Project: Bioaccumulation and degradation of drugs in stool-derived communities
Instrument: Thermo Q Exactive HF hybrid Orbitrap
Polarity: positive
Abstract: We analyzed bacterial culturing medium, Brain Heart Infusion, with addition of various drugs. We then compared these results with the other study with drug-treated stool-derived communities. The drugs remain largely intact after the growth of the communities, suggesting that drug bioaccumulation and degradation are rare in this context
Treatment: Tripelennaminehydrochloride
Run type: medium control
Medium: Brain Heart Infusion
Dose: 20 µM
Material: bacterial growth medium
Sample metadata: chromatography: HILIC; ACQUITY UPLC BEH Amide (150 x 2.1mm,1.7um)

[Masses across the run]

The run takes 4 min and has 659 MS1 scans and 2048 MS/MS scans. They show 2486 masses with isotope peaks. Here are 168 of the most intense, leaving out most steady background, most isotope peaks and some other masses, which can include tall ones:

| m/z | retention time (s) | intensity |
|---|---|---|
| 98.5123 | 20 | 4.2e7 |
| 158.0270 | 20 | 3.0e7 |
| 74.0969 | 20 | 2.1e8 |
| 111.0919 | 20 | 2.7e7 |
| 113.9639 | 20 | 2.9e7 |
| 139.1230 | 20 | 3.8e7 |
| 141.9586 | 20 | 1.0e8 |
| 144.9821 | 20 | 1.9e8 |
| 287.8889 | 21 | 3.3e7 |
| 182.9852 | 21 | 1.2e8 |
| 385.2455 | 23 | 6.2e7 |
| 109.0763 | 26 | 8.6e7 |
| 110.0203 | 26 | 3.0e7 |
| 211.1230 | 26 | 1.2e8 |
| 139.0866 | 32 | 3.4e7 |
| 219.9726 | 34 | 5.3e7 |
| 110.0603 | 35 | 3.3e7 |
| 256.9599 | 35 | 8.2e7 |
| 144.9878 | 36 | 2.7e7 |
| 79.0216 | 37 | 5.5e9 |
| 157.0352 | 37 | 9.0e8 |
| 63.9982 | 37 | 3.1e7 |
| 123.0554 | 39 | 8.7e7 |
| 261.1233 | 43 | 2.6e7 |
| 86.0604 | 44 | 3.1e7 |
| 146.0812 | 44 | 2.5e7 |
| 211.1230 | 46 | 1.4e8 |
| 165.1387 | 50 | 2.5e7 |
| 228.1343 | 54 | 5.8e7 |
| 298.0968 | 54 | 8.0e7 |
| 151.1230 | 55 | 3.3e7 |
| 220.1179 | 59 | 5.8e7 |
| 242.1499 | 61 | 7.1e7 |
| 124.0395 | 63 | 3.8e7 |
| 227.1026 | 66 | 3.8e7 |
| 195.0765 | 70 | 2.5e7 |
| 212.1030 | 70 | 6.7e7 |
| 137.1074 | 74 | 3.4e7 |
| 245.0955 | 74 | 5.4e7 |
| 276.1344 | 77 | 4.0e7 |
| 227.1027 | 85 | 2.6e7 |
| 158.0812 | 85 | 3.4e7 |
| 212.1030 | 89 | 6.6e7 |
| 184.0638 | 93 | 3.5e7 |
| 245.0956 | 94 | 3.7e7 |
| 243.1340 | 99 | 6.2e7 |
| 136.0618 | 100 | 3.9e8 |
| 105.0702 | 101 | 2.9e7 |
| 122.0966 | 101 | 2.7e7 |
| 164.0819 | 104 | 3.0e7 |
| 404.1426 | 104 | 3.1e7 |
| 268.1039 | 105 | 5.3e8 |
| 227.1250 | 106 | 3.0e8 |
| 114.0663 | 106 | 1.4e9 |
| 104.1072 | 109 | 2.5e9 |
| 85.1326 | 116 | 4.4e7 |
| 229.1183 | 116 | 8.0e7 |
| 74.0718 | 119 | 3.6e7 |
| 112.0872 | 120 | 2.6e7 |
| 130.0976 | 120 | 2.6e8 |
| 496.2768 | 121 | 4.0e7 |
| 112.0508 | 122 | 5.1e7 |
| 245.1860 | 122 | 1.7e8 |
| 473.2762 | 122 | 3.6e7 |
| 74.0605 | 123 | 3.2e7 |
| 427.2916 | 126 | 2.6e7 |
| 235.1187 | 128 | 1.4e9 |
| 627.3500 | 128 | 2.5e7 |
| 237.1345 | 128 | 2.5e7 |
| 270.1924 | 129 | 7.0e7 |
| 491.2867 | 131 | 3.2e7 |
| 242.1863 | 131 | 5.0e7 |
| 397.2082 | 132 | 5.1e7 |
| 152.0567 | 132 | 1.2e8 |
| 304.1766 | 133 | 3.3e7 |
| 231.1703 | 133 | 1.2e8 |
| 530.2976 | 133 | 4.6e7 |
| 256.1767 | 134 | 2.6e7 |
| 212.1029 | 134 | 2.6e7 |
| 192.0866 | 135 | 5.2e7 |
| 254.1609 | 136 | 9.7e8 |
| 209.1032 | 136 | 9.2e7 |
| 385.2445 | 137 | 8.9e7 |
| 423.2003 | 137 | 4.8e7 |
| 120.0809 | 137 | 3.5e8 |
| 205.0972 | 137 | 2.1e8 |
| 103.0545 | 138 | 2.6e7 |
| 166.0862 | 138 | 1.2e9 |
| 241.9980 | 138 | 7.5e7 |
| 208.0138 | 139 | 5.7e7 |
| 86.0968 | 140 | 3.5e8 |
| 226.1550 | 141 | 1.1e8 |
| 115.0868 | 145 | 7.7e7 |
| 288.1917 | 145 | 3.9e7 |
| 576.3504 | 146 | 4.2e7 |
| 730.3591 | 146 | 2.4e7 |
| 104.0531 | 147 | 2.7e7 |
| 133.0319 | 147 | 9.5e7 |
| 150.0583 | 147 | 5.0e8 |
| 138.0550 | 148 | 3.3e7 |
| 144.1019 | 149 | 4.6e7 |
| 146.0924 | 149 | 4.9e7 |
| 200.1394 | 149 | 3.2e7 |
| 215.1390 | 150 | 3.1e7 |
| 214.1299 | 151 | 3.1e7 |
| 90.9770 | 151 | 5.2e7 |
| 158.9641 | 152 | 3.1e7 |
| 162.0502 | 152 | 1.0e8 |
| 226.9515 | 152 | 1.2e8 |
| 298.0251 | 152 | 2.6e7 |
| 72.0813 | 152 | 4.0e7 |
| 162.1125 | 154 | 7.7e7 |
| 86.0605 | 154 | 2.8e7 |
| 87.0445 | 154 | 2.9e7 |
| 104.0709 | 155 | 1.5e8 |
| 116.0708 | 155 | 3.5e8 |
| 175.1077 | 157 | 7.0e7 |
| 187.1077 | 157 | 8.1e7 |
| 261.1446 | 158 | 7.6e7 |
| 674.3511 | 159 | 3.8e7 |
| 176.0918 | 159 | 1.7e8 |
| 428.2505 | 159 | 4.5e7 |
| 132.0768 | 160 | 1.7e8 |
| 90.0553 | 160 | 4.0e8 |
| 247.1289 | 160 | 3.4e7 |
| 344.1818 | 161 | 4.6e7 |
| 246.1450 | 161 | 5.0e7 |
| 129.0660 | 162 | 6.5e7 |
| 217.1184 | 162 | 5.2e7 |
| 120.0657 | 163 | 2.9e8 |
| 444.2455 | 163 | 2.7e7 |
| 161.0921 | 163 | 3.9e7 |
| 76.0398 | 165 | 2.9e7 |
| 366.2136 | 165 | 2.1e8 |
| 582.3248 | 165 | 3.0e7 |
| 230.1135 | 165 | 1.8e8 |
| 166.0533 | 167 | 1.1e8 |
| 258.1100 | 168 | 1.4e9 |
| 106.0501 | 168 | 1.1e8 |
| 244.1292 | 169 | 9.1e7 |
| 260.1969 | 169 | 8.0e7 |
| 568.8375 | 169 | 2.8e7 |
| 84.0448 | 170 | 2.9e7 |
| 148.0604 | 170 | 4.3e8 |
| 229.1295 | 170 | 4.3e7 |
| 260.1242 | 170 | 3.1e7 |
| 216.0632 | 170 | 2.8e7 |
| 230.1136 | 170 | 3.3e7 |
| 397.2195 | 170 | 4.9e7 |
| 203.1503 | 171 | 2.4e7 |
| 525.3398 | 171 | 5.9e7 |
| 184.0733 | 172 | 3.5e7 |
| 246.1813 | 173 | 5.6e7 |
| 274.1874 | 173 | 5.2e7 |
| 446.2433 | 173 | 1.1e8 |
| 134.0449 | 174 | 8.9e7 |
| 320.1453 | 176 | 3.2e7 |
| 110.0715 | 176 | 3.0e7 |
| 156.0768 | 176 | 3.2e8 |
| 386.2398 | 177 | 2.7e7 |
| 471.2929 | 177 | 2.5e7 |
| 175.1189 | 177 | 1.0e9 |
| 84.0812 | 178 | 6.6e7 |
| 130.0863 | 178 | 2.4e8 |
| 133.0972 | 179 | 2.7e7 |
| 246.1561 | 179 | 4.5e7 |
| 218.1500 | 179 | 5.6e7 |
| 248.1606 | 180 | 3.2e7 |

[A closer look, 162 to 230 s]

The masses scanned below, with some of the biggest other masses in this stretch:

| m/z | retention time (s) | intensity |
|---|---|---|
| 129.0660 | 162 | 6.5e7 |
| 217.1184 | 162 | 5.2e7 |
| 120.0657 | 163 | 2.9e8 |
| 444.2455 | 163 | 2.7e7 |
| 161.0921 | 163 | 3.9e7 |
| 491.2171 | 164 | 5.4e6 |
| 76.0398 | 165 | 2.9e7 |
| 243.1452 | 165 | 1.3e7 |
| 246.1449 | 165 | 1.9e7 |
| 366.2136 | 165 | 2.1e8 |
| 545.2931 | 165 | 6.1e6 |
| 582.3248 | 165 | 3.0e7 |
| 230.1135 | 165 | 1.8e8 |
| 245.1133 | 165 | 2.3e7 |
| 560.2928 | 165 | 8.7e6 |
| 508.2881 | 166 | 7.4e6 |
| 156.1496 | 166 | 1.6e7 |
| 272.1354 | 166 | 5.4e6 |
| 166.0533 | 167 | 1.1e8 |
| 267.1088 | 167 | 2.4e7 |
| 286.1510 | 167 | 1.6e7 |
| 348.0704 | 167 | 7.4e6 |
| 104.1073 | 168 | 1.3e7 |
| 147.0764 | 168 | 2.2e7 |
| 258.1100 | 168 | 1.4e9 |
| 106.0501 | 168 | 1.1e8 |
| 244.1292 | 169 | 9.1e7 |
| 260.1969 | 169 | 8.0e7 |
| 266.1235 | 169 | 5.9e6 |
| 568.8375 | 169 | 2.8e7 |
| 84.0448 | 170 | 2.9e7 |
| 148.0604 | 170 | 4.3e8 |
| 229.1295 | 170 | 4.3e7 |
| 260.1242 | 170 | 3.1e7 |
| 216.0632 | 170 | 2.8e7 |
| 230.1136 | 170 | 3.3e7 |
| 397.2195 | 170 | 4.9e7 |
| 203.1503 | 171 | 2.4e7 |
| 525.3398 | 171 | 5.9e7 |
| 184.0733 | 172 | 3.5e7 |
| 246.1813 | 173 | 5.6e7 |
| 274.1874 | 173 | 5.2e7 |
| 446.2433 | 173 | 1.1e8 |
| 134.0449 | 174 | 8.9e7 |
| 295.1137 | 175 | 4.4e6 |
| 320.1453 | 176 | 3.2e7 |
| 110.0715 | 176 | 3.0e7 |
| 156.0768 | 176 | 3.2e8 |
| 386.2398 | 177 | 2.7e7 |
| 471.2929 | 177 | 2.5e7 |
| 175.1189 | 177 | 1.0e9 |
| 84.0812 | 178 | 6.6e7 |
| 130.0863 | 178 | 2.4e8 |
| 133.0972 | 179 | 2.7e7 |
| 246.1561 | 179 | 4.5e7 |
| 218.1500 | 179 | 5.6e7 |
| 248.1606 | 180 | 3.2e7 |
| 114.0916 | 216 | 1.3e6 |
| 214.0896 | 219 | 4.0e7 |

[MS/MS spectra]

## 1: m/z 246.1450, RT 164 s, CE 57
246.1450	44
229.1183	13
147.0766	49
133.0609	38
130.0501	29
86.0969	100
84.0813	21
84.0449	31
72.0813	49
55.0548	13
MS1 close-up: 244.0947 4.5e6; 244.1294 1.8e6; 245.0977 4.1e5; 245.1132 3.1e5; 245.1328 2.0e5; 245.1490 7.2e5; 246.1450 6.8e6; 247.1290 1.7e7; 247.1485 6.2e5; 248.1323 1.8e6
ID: Likely formula C10H19N3O4 ([M+H]+, ion C10H20N3O4+).
Annotated peaks:
  55.0548 C4H7+
  72.0813 C4H10N+
  84.0449 C4H6NO+
  84.0813 C5H10N+
  86.0969 C5H12N+
  130.0501 C5H8NO3+
  133.0609 C4H9N2O3+
  147.0766 C5H11N2O3+
  229.1183 C10H17N2O4+
  246.1450 C10H20N3O4+ precursor

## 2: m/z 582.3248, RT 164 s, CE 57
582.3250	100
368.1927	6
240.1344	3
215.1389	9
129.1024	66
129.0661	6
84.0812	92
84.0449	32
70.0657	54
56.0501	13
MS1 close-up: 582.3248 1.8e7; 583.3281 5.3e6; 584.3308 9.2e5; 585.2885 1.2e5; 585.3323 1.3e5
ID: Likely formula C26H43N7O8 ([M+H]+, ion C26H44N7O8+).
Ranked candidates for C26H43N7O8 [M+H]+:
  CC(C)C(NC(=O)C1CCCN1C(=O)C(CCCCN)NC(=O)C(CCC(N)=O)NC(=O)C1CCC(=O)N1)C(=O)O (in silico), p=21%
  not listed, p=79%
Annotated peaks:
  56.0501 C3H6N+
  70.0657 C4H8N+
  84.0449 C4H6NO+
  84.0812 C5H10N+
  129.0661 C5H9N2O2+
  129.1024 C6H13N2O+
  215.1389 C10H19N2O3+
  582.3250 C26H44N7O8+ precursor

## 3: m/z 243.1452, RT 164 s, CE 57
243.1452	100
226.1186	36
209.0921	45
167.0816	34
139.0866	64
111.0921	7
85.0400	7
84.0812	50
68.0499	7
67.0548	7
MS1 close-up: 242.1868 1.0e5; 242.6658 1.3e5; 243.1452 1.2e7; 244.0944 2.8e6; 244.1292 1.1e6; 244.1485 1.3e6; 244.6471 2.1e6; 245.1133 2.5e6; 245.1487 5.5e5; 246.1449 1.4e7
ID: Ion formula C10H19N4O3+; adduct and structure open.
Ranked candidates for C10H18N4O3 [M+H]+:
  2-amino-N-(2-oxoazepan-3-yl)butanediamide, NC(=O)CC(N)C(=O)NC1CCCCNC1=O, p=29%
  2-[5-(4-aminobutyl)-3,6-dioxopiperazin-2-yl]acetamide, NCCCCC1NC(=O)C(CC(N)=O)NC1=O (in silico), p=3%
  not listed, p=68%
Annotated peaks:
  67.0548 C5H7+
  68.0499 C4H6N+
  84.0812 C5H10N+
  85.0400 C3H5N2O+
  111.0921 C6H11N2+
  139.0866 C7H11N2O+
  167.0816 C8H11N2O2+
  226.1186 C10H16N3O3+
  243.1452 C10H19N4O3+ precursor

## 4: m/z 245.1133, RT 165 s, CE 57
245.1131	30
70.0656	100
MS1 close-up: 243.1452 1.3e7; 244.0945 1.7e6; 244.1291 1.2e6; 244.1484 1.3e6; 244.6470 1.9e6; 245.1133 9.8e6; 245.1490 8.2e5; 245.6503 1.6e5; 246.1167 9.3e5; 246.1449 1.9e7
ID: Ion formula C10H17N2O5+; adduct and structure open.
Ranked candidates for C10H16N2O5 [M+H]+:
  Prolylglutamic acid, O=C(O)CCC(NC(=O)C1CCCN1)C(=O)O, p=12%
  not listed, p=88%
Annotated peaks:
  70.0656 C4H8N+
  245.1131 C10H17N2O5+ precursor

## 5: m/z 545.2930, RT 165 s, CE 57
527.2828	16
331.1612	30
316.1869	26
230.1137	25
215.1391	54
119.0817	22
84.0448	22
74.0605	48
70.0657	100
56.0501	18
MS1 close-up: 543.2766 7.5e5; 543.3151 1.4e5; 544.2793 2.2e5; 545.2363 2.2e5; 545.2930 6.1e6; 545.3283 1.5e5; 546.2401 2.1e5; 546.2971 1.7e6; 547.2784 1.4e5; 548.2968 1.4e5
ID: Likely formula C23H40N6O9 ([M+H]+, ion C23H41N6O9+).
Annotated peaks:
  56.0501 C3H6N+
  70.0657 C4H8N+
  74.0605 C3H8NO+
  84.0448 C4H6NO+
  119.0817 C4H11N2O2+
  215.1391 C10H19N2O3+
  230.1137 C9H16N3O4+
  316.1869 C14H26N3O5+
  331.1612 C13H23N4O6+
  527.2828 C23H39N6O8+

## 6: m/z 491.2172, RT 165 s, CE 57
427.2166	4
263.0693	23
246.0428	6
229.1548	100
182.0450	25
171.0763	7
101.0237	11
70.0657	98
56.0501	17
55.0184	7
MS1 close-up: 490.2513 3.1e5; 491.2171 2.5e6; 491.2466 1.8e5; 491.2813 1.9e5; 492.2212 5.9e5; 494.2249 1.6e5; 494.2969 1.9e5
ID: Likely formula C20H34N4O8S ([M+H]+, ion C20H35N4O8S+).
Annotated peaks:
  55.0184 C3H3O+
  56.0501 C3H6N+
  70.0657 C4H8N+
  101.0237 C4H5O3+
  171.0763 C7H11N2O3+
  182.0450 C8H8NO4+
  229.1548 C11H21N2O3+
  263.0693 C15H9N3O2+•

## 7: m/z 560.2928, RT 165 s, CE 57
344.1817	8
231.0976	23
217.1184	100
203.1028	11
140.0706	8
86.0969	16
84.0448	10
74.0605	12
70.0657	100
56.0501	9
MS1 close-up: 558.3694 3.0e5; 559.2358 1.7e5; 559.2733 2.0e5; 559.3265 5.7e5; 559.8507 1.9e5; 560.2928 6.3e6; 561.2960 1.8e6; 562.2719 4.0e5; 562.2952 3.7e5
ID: Likely formula C24H41N5O10 ([M+H]+, ion C24H42N5O10+).
Ranked candidates for C24H41N5O10 [M+H]+:
  CCC(C)C(NC(=O)C(CCC(=O)O)NC(=O)C(N)C(C)O)C(=O)N1CCCC1C(=O)NC(C(=O)O)C(C)O (in silico), p=20%
  not listed, p=80%
Annotated peaks:
  56.0501 C3H6N+
  70.0657 C4H8N+
  74.0605 C3H8NO+
  84.0448 C4H6NO+
  86.0969 C5H12N+
  140.0706 C7H10NO2+
  203.1028 C8H15N2O4+
  217.1184 C9H17N2O4+
  231.0976 C9H15N2O5+
  344.1817 C15H26N3O6+

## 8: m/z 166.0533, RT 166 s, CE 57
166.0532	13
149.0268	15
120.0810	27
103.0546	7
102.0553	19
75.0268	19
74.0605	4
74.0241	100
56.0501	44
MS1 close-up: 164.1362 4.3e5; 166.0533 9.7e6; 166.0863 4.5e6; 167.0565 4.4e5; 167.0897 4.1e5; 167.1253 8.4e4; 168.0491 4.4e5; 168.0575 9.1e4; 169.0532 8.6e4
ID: [M+H]+, C5H11NO3S, NC(CCS(C)=O)C(=O)O, Methionine sulfoxide [level 2].
Annotated peaks:
  56.0501 C3H6N+
  74.0241 C2H4NO2+
  74.0605 C3H8NO+
  102.0553 C4H8NO2+ (piece *CCC(N)C(=O)O)
  149.0268 C5H9O3S+
  166.0532 C5H12NO3S+ precursor

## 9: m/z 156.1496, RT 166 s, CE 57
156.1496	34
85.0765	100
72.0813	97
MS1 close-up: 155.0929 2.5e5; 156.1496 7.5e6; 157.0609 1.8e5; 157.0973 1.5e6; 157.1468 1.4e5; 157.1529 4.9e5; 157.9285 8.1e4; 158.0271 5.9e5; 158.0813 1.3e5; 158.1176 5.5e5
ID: Likely formula C8H17N3 ([M+H]+, ion C8H18N3+).
Annotated peaks:
  72.0813 C4H10N+
  85.0765 C4H9N2+
  156.1496 C8H18N3+ precursor

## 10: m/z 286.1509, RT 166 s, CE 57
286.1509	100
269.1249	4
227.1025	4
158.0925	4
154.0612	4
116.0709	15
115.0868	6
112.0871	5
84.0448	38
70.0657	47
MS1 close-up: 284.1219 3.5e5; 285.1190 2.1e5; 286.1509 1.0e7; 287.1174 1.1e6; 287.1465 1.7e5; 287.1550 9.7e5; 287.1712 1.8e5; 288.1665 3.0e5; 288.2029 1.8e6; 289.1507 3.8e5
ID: Likely formula C11H19N5O4 ([M+H]+, ion C11H20N5O4+). Likely class: Carboxylic acids and derivatives.
Ranked candidates for C11H19N5O4 [M+H]+:
  NC(N)=NCCCC(NC(=O)C1CCC(=O)N1)C(=O)O, p=17%
  not listed, p=83%
Annotated peaks:
  70.0657 C4H8N+
  84.0448 C4H6NO+
  112.0871 C5H10N3+
  115.0868 C5H11N2O+
  116.0709 C5H10NO2+
  154.0612 C6H8N3O2+
  158.0925 C6H12N3O2+
  227.1025 C10H15N2O4+
  269.1249 C11H17N4O4+
  286.1509 C11H20N5O4+ precursor

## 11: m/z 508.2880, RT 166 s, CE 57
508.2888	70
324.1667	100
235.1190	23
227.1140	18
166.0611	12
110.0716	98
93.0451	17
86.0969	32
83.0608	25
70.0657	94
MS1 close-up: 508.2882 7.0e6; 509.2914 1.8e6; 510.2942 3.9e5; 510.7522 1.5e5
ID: Likely formula C23H37N7O6 ([M+H]+, ion C23H38N7O6+).
Ranked candidates for C23H37N7O6 [M+H]+:
  CC(C)CC(NC(=O)C(C)N)C(=O)N1CCCC1C(=O)NC(Cc1c[nH]cn1)C(=O)NC(C)C(=O)O, p=28%
  CCC(C)C(NC(=O)C(C)N)C(=O)N1CCCC1C(=O)NC(Cc1cnc[nH]1)C(=O)NC(C)C(=O)O (in silico), p=8%
  not listed, p=64%
Annotated peaks:
  70.0657 C4H8N+
  83.0608 C4H7N2+
  86.0969 C5H12N+
  93.0451 C5H5N2+
  110.0716 C5H8N3+
  166.0611 C7H8N3O2+
  227.1140 C9H15N4O3+
  324.1667 C14H22N5O4+
  508.2888 C23H38N7O6+ precursor

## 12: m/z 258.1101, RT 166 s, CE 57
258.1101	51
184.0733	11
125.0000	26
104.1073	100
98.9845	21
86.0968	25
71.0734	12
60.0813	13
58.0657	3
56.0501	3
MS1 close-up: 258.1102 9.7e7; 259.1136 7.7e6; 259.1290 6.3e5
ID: [M+H]+, C8H20NO6P, C[N+](C)(C)CCOP(=O)([O-])OCC(O)CO, Glycero-3-phosphocholine [level 2].
Annotated peaks:
  56.0501 C3H6N+
  58.0657 C3H8N+
  60.0813 C3H10N+
  86.0968 C5H12N+
  98.9845 H4O4P+
  104.1073 C5H14NO+
  125.0000 C2H6O4P+
  184.0733 C5H15NO4P+
  258.1101 C8H21NO6P+ precursor

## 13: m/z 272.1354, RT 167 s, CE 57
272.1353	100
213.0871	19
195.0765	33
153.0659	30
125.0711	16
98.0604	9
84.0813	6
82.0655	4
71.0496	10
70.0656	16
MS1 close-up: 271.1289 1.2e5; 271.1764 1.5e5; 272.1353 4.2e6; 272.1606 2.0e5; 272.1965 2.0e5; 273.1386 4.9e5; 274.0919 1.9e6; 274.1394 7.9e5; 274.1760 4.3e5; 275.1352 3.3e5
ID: Likely formula C10H17N5O4 ([M+H]+, ion C10H18N5O4+).
Ranked candidates for C10H17N5O4 [M+H]+:
  cyclo(L-arginyl-aspartyl), N=C(N)NCCCC1NC(=O)C(CC(=O)O)NC1=O, p=39%
  not listed, p=61%
Annotated peaks:
  70.0656 C4H8N+
  71.0496 C4H7O+
  82.0655 C5H8N+
  84.0813 C5H10N+
  98.0604 C5H8NO+
  125.0711 C6H9N2O+
  153.0659 C7H9N2O2+
  195.0765 C9H11N2O3+
  213.0871 C9H13N2O4+
  272.1353 C10H18N5O4+ precursor

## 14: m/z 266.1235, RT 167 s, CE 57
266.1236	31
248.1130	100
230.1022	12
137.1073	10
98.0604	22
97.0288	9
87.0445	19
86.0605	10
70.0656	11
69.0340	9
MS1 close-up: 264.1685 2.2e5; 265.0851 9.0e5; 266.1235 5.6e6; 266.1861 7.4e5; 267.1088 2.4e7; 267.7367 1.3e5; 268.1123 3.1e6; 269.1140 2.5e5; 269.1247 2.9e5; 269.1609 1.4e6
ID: Likely formula C10H19NO7 ([M+H]+, ion C10H20NO7+).
Ranked candidates for C10H19NO7 [M+H]+:
  1-[(3-carboxypropyl)amino]-1-deoxy-fructofuranose, O=C(O)CCCNCC1(O)OC(CO)C(O)C1O, p=30%
  O=C(O)CCCNCC1(O)OCC(O)C(O)C1O, p=9%
  O=C(O)CCCNC1C(O)OC(CO)C(O)C1O, p=6%
  O=C(O)CCCNCC(=O)C(O)C(O)C(O)CO, p=4%
  O=C(O)CCCNCC1OC(O)(CO)C(O)C1O, p=3%
  not listed, p=48%
Annotated peaks:
  69.0340 C4H5O+
  70.0656 C4H8N+
  86.0605 C4H8NO+
  87.0445 C4H7O2+
  97.0288 C5H5O2+
  98.0604 C5H8NO+
  230.1022 C10H16NO5+
  248.1130 C10H18NO6+
  266.1236 C10H20NO7+ precursor

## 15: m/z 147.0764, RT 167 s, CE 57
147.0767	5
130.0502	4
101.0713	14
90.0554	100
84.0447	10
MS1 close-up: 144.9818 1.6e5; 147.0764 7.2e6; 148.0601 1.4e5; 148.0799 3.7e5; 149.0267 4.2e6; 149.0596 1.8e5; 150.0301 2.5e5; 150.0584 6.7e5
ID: Ion formula C5H11N2O3+; adduct and structure open.
Annotated peaks:
  84.0447 C4H6NO+
  90.0554 C3H8NO2+
  101.0713 C4H9N2O+
  147.0767 C5H11N2O3+ precursor

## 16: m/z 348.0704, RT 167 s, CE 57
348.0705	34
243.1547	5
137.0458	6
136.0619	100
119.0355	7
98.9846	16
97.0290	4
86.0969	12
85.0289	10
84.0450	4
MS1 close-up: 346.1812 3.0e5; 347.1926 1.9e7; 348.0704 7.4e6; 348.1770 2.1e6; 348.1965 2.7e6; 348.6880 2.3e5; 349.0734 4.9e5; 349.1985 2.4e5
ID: [M+H]+ of 3'-AMP (C10H14N5O7P); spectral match. Nc1ncnc2c1ncn2C1OC(CO)C(OP(=O)(O)O)C1O.
Annotated peaks:
  85.0289 C4H5O2+
  97.0290 C5H5O2+
  98.9846 H4O4P+
  119.0355 C5H3N4+
  136.0619 C5H6N5+ protonated adenine
  348.0705 C10H15N5O7P+ precursor

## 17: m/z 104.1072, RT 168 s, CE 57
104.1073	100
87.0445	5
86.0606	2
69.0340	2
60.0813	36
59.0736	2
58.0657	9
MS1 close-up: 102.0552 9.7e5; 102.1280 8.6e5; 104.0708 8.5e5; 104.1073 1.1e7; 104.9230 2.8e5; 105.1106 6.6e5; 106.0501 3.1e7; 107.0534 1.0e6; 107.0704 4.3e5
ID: Appears at about the same time as scan 12, which has this ion among its fragments, so it may be a piece formed before the scan. From this scan alone: Ion formula C5H14NO+; adduct and structure open. May be an in-source fragment.
Annotated peaks:
  58.0657 C3H8N+
  60.0813 C3H10N+
  104.1073 C5H14NO+ precursor

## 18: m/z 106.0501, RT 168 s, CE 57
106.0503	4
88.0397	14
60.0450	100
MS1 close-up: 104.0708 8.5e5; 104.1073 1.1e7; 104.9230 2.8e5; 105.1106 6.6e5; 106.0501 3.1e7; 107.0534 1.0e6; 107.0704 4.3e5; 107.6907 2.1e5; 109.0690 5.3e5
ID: [M+H]+ of C3H7NO3: SERINE, NC(CO)C(=O)O. Likely class: Carboxylic acids and derivatives.
Ranked candidates for C3H7NO3 [M+H]+:
  SERINE, NC(CO)C(=O)O, p=92%
  not listed, p=8%
Annotated peaks:
  60.0450 C2H6NO+
  88.0397 C3H6NO2+
  106.0503 C3H8NO3+ precursor

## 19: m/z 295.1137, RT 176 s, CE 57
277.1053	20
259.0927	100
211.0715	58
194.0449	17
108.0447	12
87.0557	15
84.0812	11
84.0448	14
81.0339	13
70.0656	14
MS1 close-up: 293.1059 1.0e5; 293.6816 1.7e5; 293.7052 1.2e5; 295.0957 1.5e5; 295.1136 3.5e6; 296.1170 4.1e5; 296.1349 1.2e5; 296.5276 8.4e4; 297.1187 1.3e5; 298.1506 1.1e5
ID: Likely formula C10H18N2O8 ([M+H]+, ion C10H19N2O8+).
Ranked candidates for C10H18N2O8 [M+H]+:
  NC(=O)CC(N)C(=O)OC(C=O)C(O)C(O)C(O)CO, p=10%
  Fructose-asparagine, NC(=O)CC(NCC(=O)C(O)C(O)C(O)CO)C(=O)O, p=3%
  not listed, p=87%
Annotated peaks:
  70.0656 C4H8N+
  81.0339 C5H5O+
  84.0448 C4H6NO+
  84.0812 C5H10N+
  87.0557 C3H7N2O+
  108.0447 C6H6NO+
  194.0449 C9H8NO4+
  211.0715 C9H11N2O4+
  259.0927 C10H15N2O6+

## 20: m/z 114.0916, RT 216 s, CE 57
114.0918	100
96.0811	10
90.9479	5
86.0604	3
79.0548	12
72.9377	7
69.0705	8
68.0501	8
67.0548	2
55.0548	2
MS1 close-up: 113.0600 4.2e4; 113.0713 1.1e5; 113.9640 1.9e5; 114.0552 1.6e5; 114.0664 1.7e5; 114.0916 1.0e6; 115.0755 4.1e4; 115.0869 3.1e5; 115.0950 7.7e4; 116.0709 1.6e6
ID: Ion formula C6H12NO+; adduct and structure open.
Annotated peaks:
  55.0548 C4H7+
  67.0548 C5H7+
  68.0501 C4H6N+
  69.0705 C5H9+
  79.0548 C6H7+
  86.0604 C4H8NO+
  96.0811 C6H10N+
  114.0918 C6H12NO+ precursor

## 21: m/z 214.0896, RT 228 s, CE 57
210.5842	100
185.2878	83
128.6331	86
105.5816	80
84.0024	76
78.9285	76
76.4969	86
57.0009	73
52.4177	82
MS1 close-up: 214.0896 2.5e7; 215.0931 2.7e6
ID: Best ion formula, uncertain: C10H16NO2S+. Some main peaks are unassigned, so the spectrum may be mixed.

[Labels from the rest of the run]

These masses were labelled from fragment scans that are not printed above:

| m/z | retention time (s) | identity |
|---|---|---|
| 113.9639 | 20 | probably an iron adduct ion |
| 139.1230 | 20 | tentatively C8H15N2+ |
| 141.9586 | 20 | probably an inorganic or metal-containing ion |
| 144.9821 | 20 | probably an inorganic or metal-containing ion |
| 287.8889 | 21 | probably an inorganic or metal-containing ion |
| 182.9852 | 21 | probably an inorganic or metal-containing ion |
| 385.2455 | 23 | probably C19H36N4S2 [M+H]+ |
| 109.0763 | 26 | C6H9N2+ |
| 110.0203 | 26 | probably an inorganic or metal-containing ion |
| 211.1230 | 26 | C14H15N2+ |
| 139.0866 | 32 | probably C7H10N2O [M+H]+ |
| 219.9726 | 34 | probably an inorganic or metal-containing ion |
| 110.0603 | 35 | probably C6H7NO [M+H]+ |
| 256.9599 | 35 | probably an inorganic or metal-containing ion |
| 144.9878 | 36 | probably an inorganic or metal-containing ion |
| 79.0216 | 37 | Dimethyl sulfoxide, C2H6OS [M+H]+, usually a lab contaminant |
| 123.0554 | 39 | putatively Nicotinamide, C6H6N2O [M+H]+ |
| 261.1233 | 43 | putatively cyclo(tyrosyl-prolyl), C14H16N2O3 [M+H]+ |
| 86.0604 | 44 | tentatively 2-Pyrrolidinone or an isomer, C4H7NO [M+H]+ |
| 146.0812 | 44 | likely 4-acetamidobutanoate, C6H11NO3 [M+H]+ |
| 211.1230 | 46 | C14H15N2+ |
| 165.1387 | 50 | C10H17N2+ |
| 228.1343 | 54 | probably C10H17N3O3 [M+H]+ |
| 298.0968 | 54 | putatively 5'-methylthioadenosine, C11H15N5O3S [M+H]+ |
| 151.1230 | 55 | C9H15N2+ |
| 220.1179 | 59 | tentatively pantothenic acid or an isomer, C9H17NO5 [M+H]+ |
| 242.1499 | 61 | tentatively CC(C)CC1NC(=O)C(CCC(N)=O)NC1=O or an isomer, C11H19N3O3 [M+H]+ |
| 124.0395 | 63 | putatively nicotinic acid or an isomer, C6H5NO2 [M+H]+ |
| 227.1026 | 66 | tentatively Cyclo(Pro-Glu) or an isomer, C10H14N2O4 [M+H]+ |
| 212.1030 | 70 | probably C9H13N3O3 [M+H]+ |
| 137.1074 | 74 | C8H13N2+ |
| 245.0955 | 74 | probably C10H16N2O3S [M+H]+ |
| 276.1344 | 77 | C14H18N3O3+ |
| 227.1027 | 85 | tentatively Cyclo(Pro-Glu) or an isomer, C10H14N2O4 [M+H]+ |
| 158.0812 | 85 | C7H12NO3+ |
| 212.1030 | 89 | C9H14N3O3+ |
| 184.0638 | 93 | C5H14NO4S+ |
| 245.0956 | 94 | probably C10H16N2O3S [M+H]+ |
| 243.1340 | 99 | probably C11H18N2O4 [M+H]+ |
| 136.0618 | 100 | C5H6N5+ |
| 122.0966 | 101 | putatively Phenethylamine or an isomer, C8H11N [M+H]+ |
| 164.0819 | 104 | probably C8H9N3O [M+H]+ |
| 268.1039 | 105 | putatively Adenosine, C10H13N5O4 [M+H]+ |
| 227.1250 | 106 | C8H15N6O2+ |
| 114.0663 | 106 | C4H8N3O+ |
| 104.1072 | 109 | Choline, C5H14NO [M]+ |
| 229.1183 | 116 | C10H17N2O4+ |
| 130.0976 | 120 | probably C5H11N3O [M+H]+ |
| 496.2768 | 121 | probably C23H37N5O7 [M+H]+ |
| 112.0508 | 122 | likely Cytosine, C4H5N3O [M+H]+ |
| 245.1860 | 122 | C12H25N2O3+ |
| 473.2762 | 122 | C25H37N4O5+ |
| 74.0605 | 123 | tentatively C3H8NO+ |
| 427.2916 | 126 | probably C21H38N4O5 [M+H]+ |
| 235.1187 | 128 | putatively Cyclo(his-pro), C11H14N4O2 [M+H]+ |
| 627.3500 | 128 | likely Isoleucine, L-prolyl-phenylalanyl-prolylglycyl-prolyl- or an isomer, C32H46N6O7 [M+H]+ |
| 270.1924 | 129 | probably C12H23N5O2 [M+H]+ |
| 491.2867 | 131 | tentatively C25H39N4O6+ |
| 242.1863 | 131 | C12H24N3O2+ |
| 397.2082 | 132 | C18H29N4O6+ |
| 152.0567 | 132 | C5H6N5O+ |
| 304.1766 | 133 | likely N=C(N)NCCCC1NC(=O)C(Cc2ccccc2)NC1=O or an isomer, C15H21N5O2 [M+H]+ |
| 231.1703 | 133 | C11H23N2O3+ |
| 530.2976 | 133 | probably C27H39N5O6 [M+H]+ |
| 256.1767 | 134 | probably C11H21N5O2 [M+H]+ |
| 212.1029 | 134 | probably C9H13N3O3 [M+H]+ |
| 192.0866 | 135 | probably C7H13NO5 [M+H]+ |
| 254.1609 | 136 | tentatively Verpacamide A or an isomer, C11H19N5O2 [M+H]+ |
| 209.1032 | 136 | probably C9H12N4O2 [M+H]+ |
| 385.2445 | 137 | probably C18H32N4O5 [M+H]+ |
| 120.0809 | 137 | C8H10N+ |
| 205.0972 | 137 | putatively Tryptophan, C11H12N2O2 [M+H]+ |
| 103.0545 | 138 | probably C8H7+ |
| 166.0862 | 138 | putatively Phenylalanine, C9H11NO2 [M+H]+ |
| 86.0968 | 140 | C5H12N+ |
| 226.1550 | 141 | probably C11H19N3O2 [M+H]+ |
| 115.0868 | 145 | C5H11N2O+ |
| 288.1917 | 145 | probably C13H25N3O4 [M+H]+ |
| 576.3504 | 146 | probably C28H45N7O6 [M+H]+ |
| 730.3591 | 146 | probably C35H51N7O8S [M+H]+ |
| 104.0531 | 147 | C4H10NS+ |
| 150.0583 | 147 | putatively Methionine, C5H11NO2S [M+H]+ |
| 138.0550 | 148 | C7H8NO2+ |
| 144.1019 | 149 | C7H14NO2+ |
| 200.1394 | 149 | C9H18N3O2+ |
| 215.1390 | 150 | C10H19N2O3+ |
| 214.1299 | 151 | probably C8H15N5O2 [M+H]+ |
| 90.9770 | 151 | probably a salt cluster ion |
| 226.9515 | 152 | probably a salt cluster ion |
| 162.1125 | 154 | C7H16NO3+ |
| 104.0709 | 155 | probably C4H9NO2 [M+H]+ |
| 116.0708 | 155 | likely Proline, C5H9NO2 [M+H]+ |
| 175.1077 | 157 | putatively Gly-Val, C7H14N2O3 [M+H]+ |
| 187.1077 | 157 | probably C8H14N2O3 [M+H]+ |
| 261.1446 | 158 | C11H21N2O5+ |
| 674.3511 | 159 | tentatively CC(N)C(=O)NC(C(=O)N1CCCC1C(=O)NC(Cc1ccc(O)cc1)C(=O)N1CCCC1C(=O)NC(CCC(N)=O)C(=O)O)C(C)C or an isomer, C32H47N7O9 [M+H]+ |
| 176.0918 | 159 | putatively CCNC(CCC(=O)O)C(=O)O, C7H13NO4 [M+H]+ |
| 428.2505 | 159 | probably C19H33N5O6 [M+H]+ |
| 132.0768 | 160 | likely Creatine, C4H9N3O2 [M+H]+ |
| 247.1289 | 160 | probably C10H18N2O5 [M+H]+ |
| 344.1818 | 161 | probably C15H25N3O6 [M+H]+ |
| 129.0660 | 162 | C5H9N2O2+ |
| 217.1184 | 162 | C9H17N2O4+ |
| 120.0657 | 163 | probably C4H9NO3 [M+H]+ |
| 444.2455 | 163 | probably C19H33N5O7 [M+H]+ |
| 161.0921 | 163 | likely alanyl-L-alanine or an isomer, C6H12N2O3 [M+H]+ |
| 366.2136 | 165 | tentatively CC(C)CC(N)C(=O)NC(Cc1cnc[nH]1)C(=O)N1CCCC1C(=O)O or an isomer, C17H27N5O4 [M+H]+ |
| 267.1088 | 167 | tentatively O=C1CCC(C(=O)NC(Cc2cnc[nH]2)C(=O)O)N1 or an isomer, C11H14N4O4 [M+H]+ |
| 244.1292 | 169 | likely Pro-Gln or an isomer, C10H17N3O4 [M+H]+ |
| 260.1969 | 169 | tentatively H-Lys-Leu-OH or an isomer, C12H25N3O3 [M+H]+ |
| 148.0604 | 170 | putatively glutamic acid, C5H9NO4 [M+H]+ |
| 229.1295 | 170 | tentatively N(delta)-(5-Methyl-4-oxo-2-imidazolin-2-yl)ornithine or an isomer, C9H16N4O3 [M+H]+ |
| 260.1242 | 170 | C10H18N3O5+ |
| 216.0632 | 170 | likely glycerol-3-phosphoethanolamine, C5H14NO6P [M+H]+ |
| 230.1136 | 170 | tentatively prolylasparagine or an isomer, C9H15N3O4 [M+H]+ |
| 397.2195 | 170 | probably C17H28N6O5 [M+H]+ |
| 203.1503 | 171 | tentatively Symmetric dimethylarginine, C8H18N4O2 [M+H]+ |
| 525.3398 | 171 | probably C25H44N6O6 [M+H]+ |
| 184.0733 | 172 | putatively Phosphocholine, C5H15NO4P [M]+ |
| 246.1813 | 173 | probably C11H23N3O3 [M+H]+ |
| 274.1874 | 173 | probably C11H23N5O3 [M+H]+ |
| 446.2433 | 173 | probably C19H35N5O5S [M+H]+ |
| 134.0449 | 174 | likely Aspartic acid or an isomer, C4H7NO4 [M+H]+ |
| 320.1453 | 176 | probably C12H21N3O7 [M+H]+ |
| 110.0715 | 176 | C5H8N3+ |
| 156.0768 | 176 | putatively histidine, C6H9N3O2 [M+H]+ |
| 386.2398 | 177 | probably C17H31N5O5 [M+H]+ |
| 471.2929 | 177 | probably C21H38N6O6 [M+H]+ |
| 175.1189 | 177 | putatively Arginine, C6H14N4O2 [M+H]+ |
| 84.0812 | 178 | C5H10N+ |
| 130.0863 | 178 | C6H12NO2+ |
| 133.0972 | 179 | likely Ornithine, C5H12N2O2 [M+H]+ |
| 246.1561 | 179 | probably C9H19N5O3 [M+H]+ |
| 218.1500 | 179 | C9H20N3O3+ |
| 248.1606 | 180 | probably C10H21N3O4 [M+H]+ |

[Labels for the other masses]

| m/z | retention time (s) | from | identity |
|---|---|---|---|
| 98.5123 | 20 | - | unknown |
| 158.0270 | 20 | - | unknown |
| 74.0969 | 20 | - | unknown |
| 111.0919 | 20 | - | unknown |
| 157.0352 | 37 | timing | probably [2M+H]+ of the molecule that gives 79.0216 (Dimethyl sulfoxide), usually a lab contaminant |
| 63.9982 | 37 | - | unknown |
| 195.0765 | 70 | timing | probably [M+H-NH3]+ of the molecule that gives 212.1030 (C9H13N3O3) |
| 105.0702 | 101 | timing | probably [M+H-NH3]+ of the molecule that gives 122.0966 (putatively Phenethylamine or an isomer) |
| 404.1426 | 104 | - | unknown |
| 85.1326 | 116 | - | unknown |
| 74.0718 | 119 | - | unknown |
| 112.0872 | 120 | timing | probably [M+H-H2O]+ of the molecule that gives 130.0976 (C5H11N3O) |
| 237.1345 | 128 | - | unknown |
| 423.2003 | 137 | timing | probably [M+K]+ of the molecule that gives 385.2445 (C18H32N4O5) |
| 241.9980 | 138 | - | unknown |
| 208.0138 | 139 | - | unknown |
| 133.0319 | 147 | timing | probably [M+H-NH3]+ of the molecule that gives 150.0583 (putatively Methionine) |
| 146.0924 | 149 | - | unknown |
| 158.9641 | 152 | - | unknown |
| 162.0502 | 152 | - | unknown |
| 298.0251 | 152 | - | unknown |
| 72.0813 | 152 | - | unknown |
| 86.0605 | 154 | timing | probably [M+H-H2O]+ of the molecule that gives 104.0709 (C4H9NO2) |
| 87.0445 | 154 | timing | probably [M+H-NH3]+ of the molecule that gives 104.0709 (C4H9NO2) |
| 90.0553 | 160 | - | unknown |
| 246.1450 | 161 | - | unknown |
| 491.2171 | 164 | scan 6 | probably C20H34N4O8S [M+H]+ |
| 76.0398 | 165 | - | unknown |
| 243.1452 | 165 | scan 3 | C10H19N4O3+ |
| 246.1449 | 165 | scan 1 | probably C10H19N3O4 [M+H]+ |
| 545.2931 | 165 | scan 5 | probably C23H40N6O9 [M+H]+ |
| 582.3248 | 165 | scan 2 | probably C26H43N7O8 [M+H]+ |
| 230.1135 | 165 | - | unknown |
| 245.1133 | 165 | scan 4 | C10H17N2O5+ |
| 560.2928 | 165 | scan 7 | probably C24H41N5O10 [M+H]+ |
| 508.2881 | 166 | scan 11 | probably C23H37N7O6 [M+H]+ |
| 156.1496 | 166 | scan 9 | probably C8H17N3 [M+H]+ |
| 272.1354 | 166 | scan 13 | probably C10H17N5O4 [M+H]+ |
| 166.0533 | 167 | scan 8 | putatively Methionine sulfoxide, C5H11NO3S [M+H]+ |
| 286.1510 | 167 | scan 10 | probably C11H19N5O4 [M+H]+ |
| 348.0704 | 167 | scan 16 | putatively 3'-AMP, C10H14N5O7P [M+H]+ |
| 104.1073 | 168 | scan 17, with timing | C5H14NO+, probably an in-source fragment of the molecule that gives 258.1100 (putatively Glycero-3-phosphocholine) |
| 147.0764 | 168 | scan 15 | C5H11N2O3+ |
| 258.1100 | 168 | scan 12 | putatively Glycero-3-phosphocholine, C8H20NO6P [M+H]+ |
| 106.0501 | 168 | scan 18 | SERINE, C3H7NO3 [M+H]+ |
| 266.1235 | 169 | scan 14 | probably C10H19NO7 [M+H]+ |
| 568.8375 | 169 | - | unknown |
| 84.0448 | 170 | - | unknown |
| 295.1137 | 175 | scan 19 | probably C10H18N2O8 [M+H]+ |
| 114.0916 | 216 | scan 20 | C6H12NO+ |
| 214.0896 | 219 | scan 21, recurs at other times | tentatively C10H16NO2S+ (the spectrum may be mixed) (perhaps background, or a peak's tail) |

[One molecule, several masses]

- At 37 s, 2 masses probably come from one molecule, Dimethyl sulfoxide (C2H6OS), usually a lab contaminant: 79.0216 [M+H]+ and 157.0352 [2M+H]+.
- At 70 s, 2 masses probably come from one molecule, C9H13N3O3: 212.1030 [M+H]+ and 195.0765 [M+H-NH3]+.
- At 101 s, 2 masses probably come from one molecule, putatively Phenethylamine or an isomer (C8H11N): 122.0966 [M+H]+ and 105.0702 [M+H-NH3]+.
- At 120 s, 2 masses probably come from one molecule, C5H11N3O: 130.0976 [M+H]+ and 112.0872 [M+H-H2O]+.
- At 137 s, 2 masses probably come from one molecule, C18H32N4O5: 385.2445 [M+H]+ and 423.2003 [M+K]+.
- At 147 s, 2 masses probably come from one molecule, putatively Methionine (C5H11NO2S): 150.0583 [M+H]+ and 133.0319 [M+H-NH3]+.
- At 155 s, 3 masses probably come from one molecule, C4H9NO2: 104.0709 [M+H]+, 86.0605 [M+H-H2O]+ and 87.0445 [M+H-NH3]+.
- At 168 s, 2 masses probably come from one molecule, putatively Glycero-3-phosphocholine (C8H20NO6P): 258.1100 [M+H]+ and 104.1073 fragment.